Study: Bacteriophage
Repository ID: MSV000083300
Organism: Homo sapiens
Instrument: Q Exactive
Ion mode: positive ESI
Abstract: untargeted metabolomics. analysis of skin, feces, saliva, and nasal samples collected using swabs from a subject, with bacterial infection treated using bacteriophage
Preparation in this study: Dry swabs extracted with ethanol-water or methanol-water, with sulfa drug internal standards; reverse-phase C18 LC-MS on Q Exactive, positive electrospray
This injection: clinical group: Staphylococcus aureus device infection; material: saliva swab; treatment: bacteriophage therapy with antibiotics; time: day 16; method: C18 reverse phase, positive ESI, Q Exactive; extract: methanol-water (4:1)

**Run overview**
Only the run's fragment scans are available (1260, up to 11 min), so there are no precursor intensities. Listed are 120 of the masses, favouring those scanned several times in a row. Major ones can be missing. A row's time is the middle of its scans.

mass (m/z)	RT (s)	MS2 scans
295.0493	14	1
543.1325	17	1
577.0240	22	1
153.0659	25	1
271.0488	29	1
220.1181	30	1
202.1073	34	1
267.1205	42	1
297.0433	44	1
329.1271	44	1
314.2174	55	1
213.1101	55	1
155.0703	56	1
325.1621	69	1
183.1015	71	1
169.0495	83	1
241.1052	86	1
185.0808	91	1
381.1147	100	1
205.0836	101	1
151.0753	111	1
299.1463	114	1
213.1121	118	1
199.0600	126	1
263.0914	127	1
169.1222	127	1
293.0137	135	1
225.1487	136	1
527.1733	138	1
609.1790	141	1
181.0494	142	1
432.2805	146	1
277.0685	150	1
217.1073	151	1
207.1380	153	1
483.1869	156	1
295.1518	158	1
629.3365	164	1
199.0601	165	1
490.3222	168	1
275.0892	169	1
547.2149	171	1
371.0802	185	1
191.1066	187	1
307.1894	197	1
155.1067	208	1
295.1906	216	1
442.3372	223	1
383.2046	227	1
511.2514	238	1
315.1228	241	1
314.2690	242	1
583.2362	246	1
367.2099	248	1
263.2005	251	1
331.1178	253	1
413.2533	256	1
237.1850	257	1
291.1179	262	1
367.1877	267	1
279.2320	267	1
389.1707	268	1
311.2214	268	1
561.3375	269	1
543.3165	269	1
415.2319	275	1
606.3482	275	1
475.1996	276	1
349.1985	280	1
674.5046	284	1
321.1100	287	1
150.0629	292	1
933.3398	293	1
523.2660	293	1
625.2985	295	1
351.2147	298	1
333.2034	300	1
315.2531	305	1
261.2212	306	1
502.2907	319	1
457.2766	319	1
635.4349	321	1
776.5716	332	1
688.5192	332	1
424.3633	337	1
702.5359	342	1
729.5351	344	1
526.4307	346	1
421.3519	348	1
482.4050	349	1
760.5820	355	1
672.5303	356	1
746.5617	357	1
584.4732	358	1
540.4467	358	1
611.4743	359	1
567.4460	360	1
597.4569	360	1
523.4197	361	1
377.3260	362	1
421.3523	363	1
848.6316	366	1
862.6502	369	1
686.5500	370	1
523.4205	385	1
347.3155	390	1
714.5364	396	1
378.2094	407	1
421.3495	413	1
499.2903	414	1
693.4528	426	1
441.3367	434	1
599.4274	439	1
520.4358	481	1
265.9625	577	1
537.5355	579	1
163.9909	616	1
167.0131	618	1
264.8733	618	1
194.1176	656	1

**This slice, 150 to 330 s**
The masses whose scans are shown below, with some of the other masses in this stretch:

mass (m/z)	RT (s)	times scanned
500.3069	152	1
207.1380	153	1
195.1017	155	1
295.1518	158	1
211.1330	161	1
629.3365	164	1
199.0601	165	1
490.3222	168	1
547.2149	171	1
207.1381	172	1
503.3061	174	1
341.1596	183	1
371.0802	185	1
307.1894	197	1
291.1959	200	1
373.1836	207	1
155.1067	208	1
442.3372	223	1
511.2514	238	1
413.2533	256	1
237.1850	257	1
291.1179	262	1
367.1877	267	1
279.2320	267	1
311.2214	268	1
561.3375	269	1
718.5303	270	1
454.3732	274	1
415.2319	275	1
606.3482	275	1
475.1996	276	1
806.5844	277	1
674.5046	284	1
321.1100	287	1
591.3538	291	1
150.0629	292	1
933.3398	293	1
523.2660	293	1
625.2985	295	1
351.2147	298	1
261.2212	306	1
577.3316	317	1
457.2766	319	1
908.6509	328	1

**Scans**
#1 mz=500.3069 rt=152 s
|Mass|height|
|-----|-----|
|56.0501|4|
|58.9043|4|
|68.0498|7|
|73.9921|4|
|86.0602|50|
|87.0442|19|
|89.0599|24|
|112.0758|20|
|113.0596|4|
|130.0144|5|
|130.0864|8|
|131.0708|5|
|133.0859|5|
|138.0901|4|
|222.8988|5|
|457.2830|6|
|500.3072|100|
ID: Tentative composition C22H46NO11+. Another ion of the same compound would help confirm this.
Peaks: 500.3072 precursor; 133.0859 C6H13O3+; 131.0708 C6H11O3+; 130.0864 C6H12NO2+; 130.0144 C4H4NO4+; 113.0596 C6H9O2+; 112.0758 C6H10NO+; 89.0599 C4H9O2+; 87.0442 C4H7O2+; 86.0602 C4H8NO+; 68.0498 C4H6N+; 56.0501 C3H6N+

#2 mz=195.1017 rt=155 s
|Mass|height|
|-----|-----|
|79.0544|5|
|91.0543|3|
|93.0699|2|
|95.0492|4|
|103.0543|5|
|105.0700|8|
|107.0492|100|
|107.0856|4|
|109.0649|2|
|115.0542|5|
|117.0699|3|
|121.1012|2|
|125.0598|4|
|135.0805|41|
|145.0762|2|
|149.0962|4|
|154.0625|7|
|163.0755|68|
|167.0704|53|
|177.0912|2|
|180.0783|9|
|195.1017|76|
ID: Composition C11H15O3+; not identified further.
Peaks: 195.1017 precursor; 167.0704 C9H11O3+ (C2H4 lost); 163.0755 C10H11O2+ (CH4O lost); 149.0962 C10H13O+ (CH2O2 lost); 135.0805 C9H11O+ (C2H4O2 lost); 115.0542 C9H7+; 107.0856 C8H11+ (C3H4O3 lost); 107.0492 C7H7O+ (C4H8O2 lost); 105.0700 C8H9+ (C3H6O3 lost); 103.0543 C8H7+ (C3H8O3 lost); 95.0492 C6H7O+ (C5H8O2 lost); 79.0544 C6H7+ (C5H8O3 lost)
Ranked candidates for C11H14O3 [M+H]+: 2,6-Dimethoxy-4-(1-propenyl)phenol, CC=Cc1cc(OC)c(O)c(OC)c1: 0.16; not listed: 0.84

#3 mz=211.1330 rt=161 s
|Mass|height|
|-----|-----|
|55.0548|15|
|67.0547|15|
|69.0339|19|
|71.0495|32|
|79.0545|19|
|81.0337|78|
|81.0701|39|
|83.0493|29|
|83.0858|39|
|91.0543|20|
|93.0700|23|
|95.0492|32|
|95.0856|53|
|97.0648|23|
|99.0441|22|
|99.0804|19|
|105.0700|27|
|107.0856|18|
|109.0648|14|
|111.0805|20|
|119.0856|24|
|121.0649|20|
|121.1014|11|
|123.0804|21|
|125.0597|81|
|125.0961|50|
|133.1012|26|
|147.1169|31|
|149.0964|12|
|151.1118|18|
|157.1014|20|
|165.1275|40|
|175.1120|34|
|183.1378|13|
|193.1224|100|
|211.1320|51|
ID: Composition C12H19O3+; not identified further.
Peaks: 211.1320 precursor; 193.1224 C12H17O2+ (H2O lost); 183.1378 C11H19O2+ (CO lost); 175.1120 C12H15O+ (2 H2O lost); 165.1275 C11H17O+ (CH2O2 lost); 157.1014 C12H13+ (3 H2O lost); 151.1118 C10H15O+ (C2H4O2 lost); 149.0964 C10H13O+ (C2H6O2 lost); 147.1169 C11H15+ (CH2O2 + H2O lost); 133.1012 C10H13+ (C2H6O3 lost); 125.0961 C8H13O+ (C4H6O2 lost); 125.0597 C7H9O2+ (C5H10O lost); 123.0804 C8H11O+ (C4H8O2 lost); 121.1014 C9H13+ (C3H6O3 lost); 121.0649 C8H9O+ (C4H10O2 lost); 119.0856 C9H11+ (C3H8O3 lost); 111.0805 C7H11O+ (C5H8O2 lost); 109.0648 C7H9O+ (C5H10O2 lost); 107.0856 C8H11+ (C4H8O3 lost); 105.0700 C8H9+ (C4H10O3 lost); 99.0804 C6H11O+ (C6H8O2 lost); 99.0441 C5H7O2+ (C7H12O lost); 97.0648 C6H9O+ (C6H10O2 lost); 95.0856 C7H11+ (C5H8O3 lost); 95.0492 C6H7O+ (C6H12O2 lost); 93.0700 C7H9+ (C5H10O3 lost); 91.0543 C7H7+ (C5H12O3 lost); 83.0858 C6H11+ (C6H8O3 lost); 83.0493 C5H7O+ (C7H12O2 lost); 81.0701 C6H9+ (C6H10O3 lost); 81.0337 C5H5O+ (C7H14O2 lost); 79.0545 C6H7+ (C6H12O3 lost); 71.0495 C4H7O+ (C8H12O2 lost); 69.0339 C4H5O+ (C8H14O2 lost); 67.0547 C5H7+ (C7H12O3 lost); 55.0548 C4H7+ (C8H12O3 lost)
Ranked candidates for C12H18O3 [M+H]+: Pestatheranone A, CCCC(=O)CCCC1=C(C)C(=O)OC1: 0.15; not listed: 0.85

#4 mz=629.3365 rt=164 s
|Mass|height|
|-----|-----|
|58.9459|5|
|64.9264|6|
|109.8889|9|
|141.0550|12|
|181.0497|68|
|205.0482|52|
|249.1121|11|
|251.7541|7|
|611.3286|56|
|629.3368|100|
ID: Formula candidates: C39H47F2N2OS+, score 0.73; C33H49N4O6S+, score 0.17. The first would be C39H46F2N2OS as [M+H]+. Under C39H47F2N2OS+: fragments: 611.3286 C39H45F2N2S+, 249.1121 C12H19F2OS+, 205.0482 C12H10FS+, 181.0497 C7H11F2OS+, 141.0550 C5H11F2S+.

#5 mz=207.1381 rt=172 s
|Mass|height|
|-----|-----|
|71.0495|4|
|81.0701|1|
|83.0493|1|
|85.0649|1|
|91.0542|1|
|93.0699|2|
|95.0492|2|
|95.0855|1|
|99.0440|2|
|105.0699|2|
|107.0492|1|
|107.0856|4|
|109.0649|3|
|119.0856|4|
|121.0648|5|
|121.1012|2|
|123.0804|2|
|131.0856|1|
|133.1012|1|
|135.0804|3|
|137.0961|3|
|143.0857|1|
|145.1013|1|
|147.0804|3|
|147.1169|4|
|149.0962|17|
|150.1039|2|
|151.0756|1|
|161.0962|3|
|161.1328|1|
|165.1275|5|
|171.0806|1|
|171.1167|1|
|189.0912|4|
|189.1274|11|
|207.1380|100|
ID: Composition C13H19O2+; not identified further.
Peaks: 207.1380 precursor; 189.1274 C13H17O+ (H2O lost); 171.1167 C13H15+ (2 H2O lost); 165.1275 C11H17O+ (C2H2O lost); 161.1328 C12H17+ (CH2O2 lost); 161.0962 C11H13O+ (C2H6O lost); 151.0756 C9H11O2+ (C4H8 lost); 149.0962 C10H13O+ (C3H6O lost); 147.1169 C11H15+ (C2H4O2 lost); 147.0804 C10H11O+ (C3H8O lost); 145.1013 C11H13+ (C2H6O2 lost); 143.0857 C11H11+; 137.0961 C9H13O+ (C4H6O lost); 135.0804 C9H11O+ (C4H8O lost); 133.1012 C10H13+ (C3H6O2 lost); 131.0856 C10H11+ (C3H8O2 lost); 123.0804 C8H11O+ (C5H8O lost); 121.1012 C9H13+ (C4H6O2 lost); 121.0648 C8H9O+ (C5H10O lost); 119.0856 C9H11+ (C4H8O2 lost); 109.0649 C7H9O+ (C6H10O lost); 107.0856 C8H11+ (C5H8O2 lost); 107.0492 C7H7O+ (C6H12O lost); 105.0699 C8H9+ (C5H10O2 lost); 99.0440 C5H7O2+ (C8H12 lost); 95.0855 C7H11+ (C6H8O2 lost); 95.0492 C6H7O+ (C7H12O lost); 93.0699 C7H9+ (C6H10O2 lost); 91.0542 C7H7+ (C6H12O2 lost); 85.0649 C5H9O+ (C8H10O lost); 83.0493 C5H7O+ (C8H12O lost); 81.0701 C6H9+ (C7H10O2 lost); 71.0495 C4H7O+ (C9H12O lost)

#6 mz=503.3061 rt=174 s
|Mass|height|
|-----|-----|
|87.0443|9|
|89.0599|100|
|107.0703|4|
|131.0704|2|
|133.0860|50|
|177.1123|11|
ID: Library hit: undecaethylene glycol; C22H46O12; [M+H]+; OCCOCCOCCOCCOCCOCCOCCOCCOCCOCCOCCO. Belongs to Organic oxygen compounds > Organooxygen compounds.
Peaks: 177.1123 C8H17O4+ (*CCOCCOCCOCCO); 133.0860 C6H13O3+ (*CCOCCOCCO); 131.0704 C6H11O3+; 107.0703 C4H11O3+ (*OCCOCCO); 89.0599 C4H9O2+ (*CCOCCO); 87.0443 C4H7O2+

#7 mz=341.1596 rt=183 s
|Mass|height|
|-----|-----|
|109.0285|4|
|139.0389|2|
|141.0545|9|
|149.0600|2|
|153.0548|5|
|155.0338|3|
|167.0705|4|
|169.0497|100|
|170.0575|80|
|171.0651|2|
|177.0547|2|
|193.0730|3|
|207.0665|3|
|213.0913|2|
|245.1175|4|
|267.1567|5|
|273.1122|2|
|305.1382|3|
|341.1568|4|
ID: Formula candidates: C17H25O7+, score 0.85. The first would be C17H24O7 as [M+H]+. Under C17H25O7+: peaks explained: 245.1175 C15H17O3+, 169.0497 C8H9O4+, 167.0705 C9H11O3+, 153.0548 C8H9O3+, 141.0545 C7H9O3+.

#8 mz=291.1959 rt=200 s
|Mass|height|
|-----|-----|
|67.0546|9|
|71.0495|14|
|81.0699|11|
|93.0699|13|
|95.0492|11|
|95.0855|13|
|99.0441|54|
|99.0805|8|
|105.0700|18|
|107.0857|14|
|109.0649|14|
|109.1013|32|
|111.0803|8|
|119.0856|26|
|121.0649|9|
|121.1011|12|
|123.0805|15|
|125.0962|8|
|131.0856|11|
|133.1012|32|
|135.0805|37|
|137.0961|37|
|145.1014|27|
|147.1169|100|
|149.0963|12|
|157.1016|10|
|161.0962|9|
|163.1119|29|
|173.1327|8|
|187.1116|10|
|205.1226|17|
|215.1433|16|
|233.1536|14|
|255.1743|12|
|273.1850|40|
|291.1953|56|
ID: Likely formula C18H26O3 ([M+H]+, ion C18H27O3+).
Peaks: 291.1953 precursor; 273.1850 C18H25O2+ (H2O lost); 255.1743 C18H23O+ (2 H2O lost); 233.1536 C15H21O2+ (C3H6O lost); 215.1433 C15H19O+ (C3H8O2 lost); 205.1226 C13H17O2+ (C5H10O lost); 187.1116 C13H15O+ (C5H12O2 lost); 173.1327 C13H17+ (C5H10O3 lost); 163.1119 C11H15O+ (C7H12O2 lost); 161.0962 C11H13O+ (C7H14O2 lost); 157.1016 C12H13+ (C6H14O3 lost); 149.0963 C10H13O+ (C8H14O2 lost); 147.1169 C11H15+ (C7H12O3 lost); 145.1014 C11H13+ (C7H14O3 lost); 137.0961 C9H13O+ (C9H14O2 lost); 135.0805 C9H11O+ (C9H16O2 lost); 133.1012 C10H13+ (C8H14O3 lost); 131.0856 C10H11+ (C8H16O3 lost); 125.0962 C8H13O+ (C10H14O2 lost); 123.0805 C8H11O+ (C10H16O2 lost); 121.1011 C9H13+ (C9H14O3 lost); 121.0649 C8H9O+ (C10H18O2 lost); 119.0856 C9H11+ (C9H16O3 lost); 111.0803 C7H11O+ (C11H16O2 lost); 109.1013 C8H13+ (C10H14O3 lost); 109.0649 C7H9O+ (C11H18O2 lost); 107.0857 C8H11+ (C10H16O3 lost); 105.0700 C8H9+ (C10H18O3 lost); 99.0805 C6H11O+ (C12H16O2 lost); 99.0441 C5H7O2+ (C13H20O lost); 95.0855 C7H11+ (C11H16O3 lost); 95.0492 C6H7O+ (C12H20O2 lost); 93.0699 C7H9+ (C11H18O3 lost); 81.0699 C6H9+; 71.0495 C4H7O+; 67.0546 C5H7+

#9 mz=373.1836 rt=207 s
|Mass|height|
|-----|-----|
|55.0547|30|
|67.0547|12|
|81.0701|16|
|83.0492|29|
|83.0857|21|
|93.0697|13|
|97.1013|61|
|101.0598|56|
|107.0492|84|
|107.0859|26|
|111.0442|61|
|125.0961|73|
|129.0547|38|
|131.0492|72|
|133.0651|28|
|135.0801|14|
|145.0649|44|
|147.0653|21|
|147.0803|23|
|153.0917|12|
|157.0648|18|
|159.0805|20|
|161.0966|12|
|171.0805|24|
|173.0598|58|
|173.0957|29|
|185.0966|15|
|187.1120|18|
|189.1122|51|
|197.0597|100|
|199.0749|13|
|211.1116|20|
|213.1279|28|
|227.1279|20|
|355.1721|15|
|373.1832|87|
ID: Precursor loses H2O to 355.1721. By mass alone: 147.0653 C6H11O4+, 135.0801 C9H11O+, 129.0547 C6H9O3+, 125.0961 C8H13O+, 111.0442 C6H7O2+, 107.0859 C8H11+, 107.0492 C7H7O+, 101.0598 C5H9O2+, 97.1013 C7H13+, 93.0697 C7H9+, 83.0857 C6H11+, 83.0492 C5H7O+, 81.0701 C6H9+, 67.0547 C5H7+, 55.0547 C4H7+. Formula candidates: C22H29O3S+, score 0.39; C16H30NaO8+, score 0.29.

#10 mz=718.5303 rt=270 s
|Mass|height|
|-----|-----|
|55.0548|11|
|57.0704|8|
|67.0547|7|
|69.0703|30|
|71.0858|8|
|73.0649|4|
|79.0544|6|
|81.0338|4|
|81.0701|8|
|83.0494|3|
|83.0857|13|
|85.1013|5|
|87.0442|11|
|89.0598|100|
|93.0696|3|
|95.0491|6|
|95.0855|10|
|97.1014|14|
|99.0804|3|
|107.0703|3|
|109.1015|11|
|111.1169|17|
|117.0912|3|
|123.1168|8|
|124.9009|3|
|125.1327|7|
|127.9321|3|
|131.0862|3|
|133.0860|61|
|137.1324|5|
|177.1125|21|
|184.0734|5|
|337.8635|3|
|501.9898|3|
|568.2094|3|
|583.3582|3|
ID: Tentatively CCCCCCCCCCCOCCOCCOCCOCCOCCOCCOCCOCCOCCOCCOCCOCCO or a related isomer (C35H72O13, [M+NH4]+).
Peaks: 177.1125 C8H17O4+; 137.1324 C10H17+; 133.0860 C6H13O3+; 125.1327 C9H17+; 123.1168 C9H15+; 111.1169 C8H15+; 109.1015 C8H13+; 97.1014 C7H13+; 95.0855 C7H11+; 95.0491 C6H7O+; 89.0598 C4H9O2+; 87.0442 C4H7O2+; 85.1013 C6H13+; 83.0857 C6H11+; 81.0701 C6H9+; 81.0338 C5H5O+; 79.0544 C6H7+; 73.0649 C4H9O+; 71.0858 C5H11+; 69.0703 C5H9+; 67.0547 C5H7+; 57.0704 C4H9+; 55.0548 C4H7+
Ranked candidates for C35H72O13 [M+NH4]+: CCCCCCCCCCCOCCOCCOCCOCCOCCOCCOCCOCCOCCOCCOCCOCCO: 0.24; not listed: 0.76

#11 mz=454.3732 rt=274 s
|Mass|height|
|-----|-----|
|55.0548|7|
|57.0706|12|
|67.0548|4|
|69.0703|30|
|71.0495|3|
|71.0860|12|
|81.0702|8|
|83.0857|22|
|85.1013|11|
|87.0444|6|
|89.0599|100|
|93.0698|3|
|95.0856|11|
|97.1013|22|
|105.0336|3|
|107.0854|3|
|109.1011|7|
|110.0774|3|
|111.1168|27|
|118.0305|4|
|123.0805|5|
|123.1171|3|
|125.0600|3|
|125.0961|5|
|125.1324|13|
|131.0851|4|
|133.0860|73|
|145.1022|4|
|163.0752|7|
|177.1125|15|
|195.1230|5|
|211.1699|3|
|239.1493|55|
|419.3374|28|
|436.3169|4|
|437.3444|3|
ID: Likely formula C23H48O7 ([M+NH4]+, ion C23H52NO7+).
Peaks: 419.3374 C23H47O6+ (H2O + NH3 lost); 239.1493 C10H23O6+; 195.1230 C8H19O5+; 177.1125 C8H17O4+; 163.0752 C10H11O2+; 133.0860 C6H13O3+; 131.0851 C10H11+; 125.1324 C9H17+; 125.0961 C8H13O+; 123.0805 C8H11O+; 111.1168 C8H15+; 109.1011 C8H13+; 97.1013 C7H13+; 95.0856 C7H11+; 89.0599 C4H9O2+; 87.0444 C4H7O2+; 85.1013 C6H13+; 83.0857 C6H11+; 81.0702 C6H9+; 71.0860 C5H11+; 69.0703 C5H9+; 57.0706 C4H9+; 55.0548 C4H7+

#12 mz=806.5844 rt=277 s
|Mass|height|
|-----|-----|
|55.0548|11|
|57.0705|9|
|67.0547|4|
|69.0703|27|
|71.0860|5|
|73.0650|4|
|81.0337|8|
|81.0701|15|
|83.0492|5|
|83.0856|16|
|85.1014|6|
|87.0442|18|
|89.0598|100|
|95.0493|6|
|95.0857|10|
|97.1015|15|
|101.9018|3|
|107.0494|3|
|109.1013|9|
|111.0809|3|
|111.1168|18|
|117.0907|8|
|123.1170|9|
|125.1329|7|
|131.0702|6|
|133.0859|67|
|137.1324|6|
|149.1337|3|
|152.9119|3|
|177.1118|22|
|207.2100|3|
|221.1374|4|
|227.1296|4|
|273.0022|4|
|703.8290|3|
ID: Tentatively CCCCCCCCCCCOCCOCCOCCOCCOCCOCCOCCOCCOCCOCCOCCOCCOCCOCCO or a related isomer (C39H80O15, [M+NH4]+).
Peaks: 177.1118 C8H17O4+; 137.1324 C10H17+; 133.0859 C6H13O3+; 131.0702 C6H11O3+; 125.1329 C9H17+; 123.1170 C9H15+; 117.0907 C6H13O2+; 111.1168 C8H15+; 109.1013 C8H13+; 97.1015 C7H13+; 95.0857 C7H11+; 95.0493 C6H7O+; 89.0598 C4H9O2+; 87.0442 C4H7O2+; 85.1014 C6H13+; 83.0856 C6H11+; 83.0492 C5H7O+; 81.0701 C6H9+; 81.0337 C5H5O+; 73.0650 C4H9O+; 71.0860 C5H11+; 69.0703 C5H9+; 67.0547 C5H7+; 57.0705 C4H9+; 55.0548 C4H7+

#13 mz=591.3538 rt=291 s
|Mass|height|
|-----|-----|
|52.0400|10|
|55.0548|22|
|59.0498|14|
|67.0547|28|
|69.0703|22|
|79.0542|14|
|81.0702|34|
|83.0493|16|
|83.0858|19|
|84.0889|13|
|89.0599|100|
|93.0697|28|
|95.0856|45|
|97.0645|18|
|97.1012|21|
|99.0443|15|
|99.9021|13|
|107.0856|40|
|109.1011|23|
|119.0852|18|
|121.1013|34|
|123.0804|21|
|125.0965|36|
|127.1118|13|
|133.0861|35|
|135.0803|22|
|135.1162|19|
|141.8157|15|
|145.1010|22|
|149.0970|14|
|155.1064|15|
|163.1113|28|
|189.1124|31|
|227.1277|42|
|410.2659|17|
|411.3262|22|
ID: Formula candidates: C33H51O9+, score 0.55. Under C33H51O9+: fragment formulas: 411.3262 C28H43O2+, 227.1277 C12H19O4+, 189.1124 C9H17O4+, 163.1113 C11H15O+, 155.1064 C9H15O2+, 149.0970 C10H13O+, 145.1010 C11H13+, 135.1162 C10H15+, 135.0803 C9H11O+, 127.1118 C8H15O+, 125.0965 C8H13O+, 123.0804 C8H11O+, 121.1013 C9H13+, 119.0852 C9H11+, 109.1011 C8H13+, 107.0856 C8H11+, 99.0443 C5H7O2+, 97.1012 C7H13+, 97.0645 C6H9O+, 95.0856 C7H11+, 93.0697 C7H9+, 83.0858 C6H11+, 83.0493 C5H7O+, 81.0702 C6H9+, 79.0542 C6H7+, 69.0703 C5H9+, 67.0547 C5H7+, 59.0498 C3H7O+, 55.0548 C4H7+.

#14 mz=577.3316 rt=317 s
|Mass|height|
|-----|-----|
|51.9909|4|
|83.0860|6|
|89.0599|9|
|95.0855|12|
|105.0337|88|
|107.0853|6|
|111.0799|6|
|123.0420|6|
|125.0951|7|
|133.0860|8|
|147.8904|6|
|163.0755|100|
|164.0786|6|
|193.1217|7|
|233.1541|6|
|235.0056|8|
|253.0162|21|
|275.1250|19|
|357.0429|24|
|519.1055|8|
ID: By mass alone: 133.0860 C6H13O3+, 107.0853 C8H11+, 95.0855 C7H11+, 89.0599 C4H9O2+, 83.0860 C6H11+.

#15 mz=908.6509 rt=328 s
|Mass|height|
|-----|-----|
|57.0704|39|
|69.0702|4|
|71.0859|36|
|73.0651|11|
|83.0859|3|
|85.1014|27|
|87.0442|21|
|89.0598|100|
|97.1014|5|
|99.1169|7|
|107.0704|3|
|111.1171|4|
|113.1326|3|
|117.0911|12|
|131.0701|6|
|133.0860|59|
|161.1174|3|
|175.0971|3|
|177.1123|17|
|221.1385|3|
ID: Tentatively CCCCCCCCCCCCOCCOCCOCCOCCOCCOCCOCCOCCOCCOCCOCCOCCOCCOCCOCCOCCO or a related isomer (C44H90O17, [M+NH4]+).
Peaks: 177.1123 C8H17O4+; 133.0860 C6H13O3+; 131.0701 C6H11O3+; 117.0911 C6H13O2+; 99.1169 C7H15+; 97.1014 C7H13+; 89.0598 C4H9O2+; 87.0442 C4H7O2+; 85.1014 C6H13+; 73.0651 C4H9O+; 71.0859 C5H11+; 57.0704 C4H9+
Ranked candidates for C44H90O17 [M+NH4]+: CCCCCCCCCCCCOCCOCCOCCOCCOCCOCCOCCOCCOCCOCCOCCOCCOCCOCCOCCOCCO: 0.25; not listed: 0.75

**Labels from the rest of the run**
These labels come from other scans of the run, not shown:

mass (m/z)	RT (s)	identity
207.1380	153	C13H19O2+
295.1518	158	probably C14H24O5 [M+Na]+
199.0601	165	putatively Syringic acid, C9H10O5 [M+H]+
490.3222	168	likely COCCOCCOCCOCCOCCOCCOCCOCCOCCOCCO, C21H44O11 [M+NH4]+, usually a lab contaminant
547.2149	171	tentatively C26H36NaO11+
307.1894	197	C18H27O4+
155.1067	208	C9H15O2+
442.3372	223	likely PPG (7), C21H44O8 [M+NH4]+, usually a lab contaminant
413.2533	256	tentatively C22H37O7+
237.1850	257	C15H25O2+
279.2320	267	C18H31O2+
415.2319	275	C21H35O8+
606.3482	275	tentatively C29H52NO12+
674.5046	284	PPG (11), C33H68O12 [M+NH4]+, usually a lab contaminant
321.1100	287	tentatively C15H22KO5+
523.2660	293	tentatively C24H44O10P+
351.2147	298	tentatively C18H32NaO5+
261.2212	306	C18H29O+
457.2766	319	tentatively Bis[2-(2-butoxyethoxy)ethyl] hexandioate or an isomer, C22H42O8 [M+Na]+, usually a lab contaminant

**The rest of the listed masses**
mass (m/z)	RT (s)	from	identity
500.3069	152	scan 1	tentatively C22H46NO11+
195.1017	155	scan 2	C11H15O3+
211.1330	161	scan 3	C12H19O3+
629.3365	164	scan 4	no label
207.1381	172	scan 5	C13H19O2+
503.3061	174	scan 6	putatively undecaethylene glycol, C22H46O12 [M+H]+, usually a lab contaminant
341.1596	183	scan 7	no label
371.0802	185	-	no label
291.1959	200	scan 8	probably C18H26O3 [M+H]+
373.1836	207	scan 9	no label
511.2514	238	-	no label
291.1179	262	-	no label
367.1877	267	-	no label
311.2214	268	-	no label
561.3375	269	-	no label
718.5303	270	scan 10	tentatively CCCCCCCCCCCOCCOCCOCCOCCOCCOCCOCCOCCOCCOCCOCCOCCO or an isomer, C35H72O13 [M+NH4]+, usually a lab contaminant
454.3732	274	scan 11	probably C23H48O7 [M+NH4]+, in a PEG-type series, so probably a contaminant
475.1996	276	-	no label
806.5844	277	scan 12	tentatively CCCCCCCCCCCOCCOCCOCCOCCOCCOCCOCCOCCOCCOCCOCCOCCOCCOCCO or an isomer, C39H80O15 [M+NH4]+, usually a lab contaminant
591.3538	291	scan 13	no label
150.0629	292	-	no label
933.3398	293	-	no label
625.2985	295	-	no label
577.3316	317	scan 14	no label
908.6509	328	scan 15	tentatively CCCCCCCCCCCCOCCOCCOCCOCCOCCOCCOCCOCCOCCOCCOCCOCCOCCOCCOCCOCCO or an isomer, C44H90O17 [M+NH4]+, usually a lab contaminant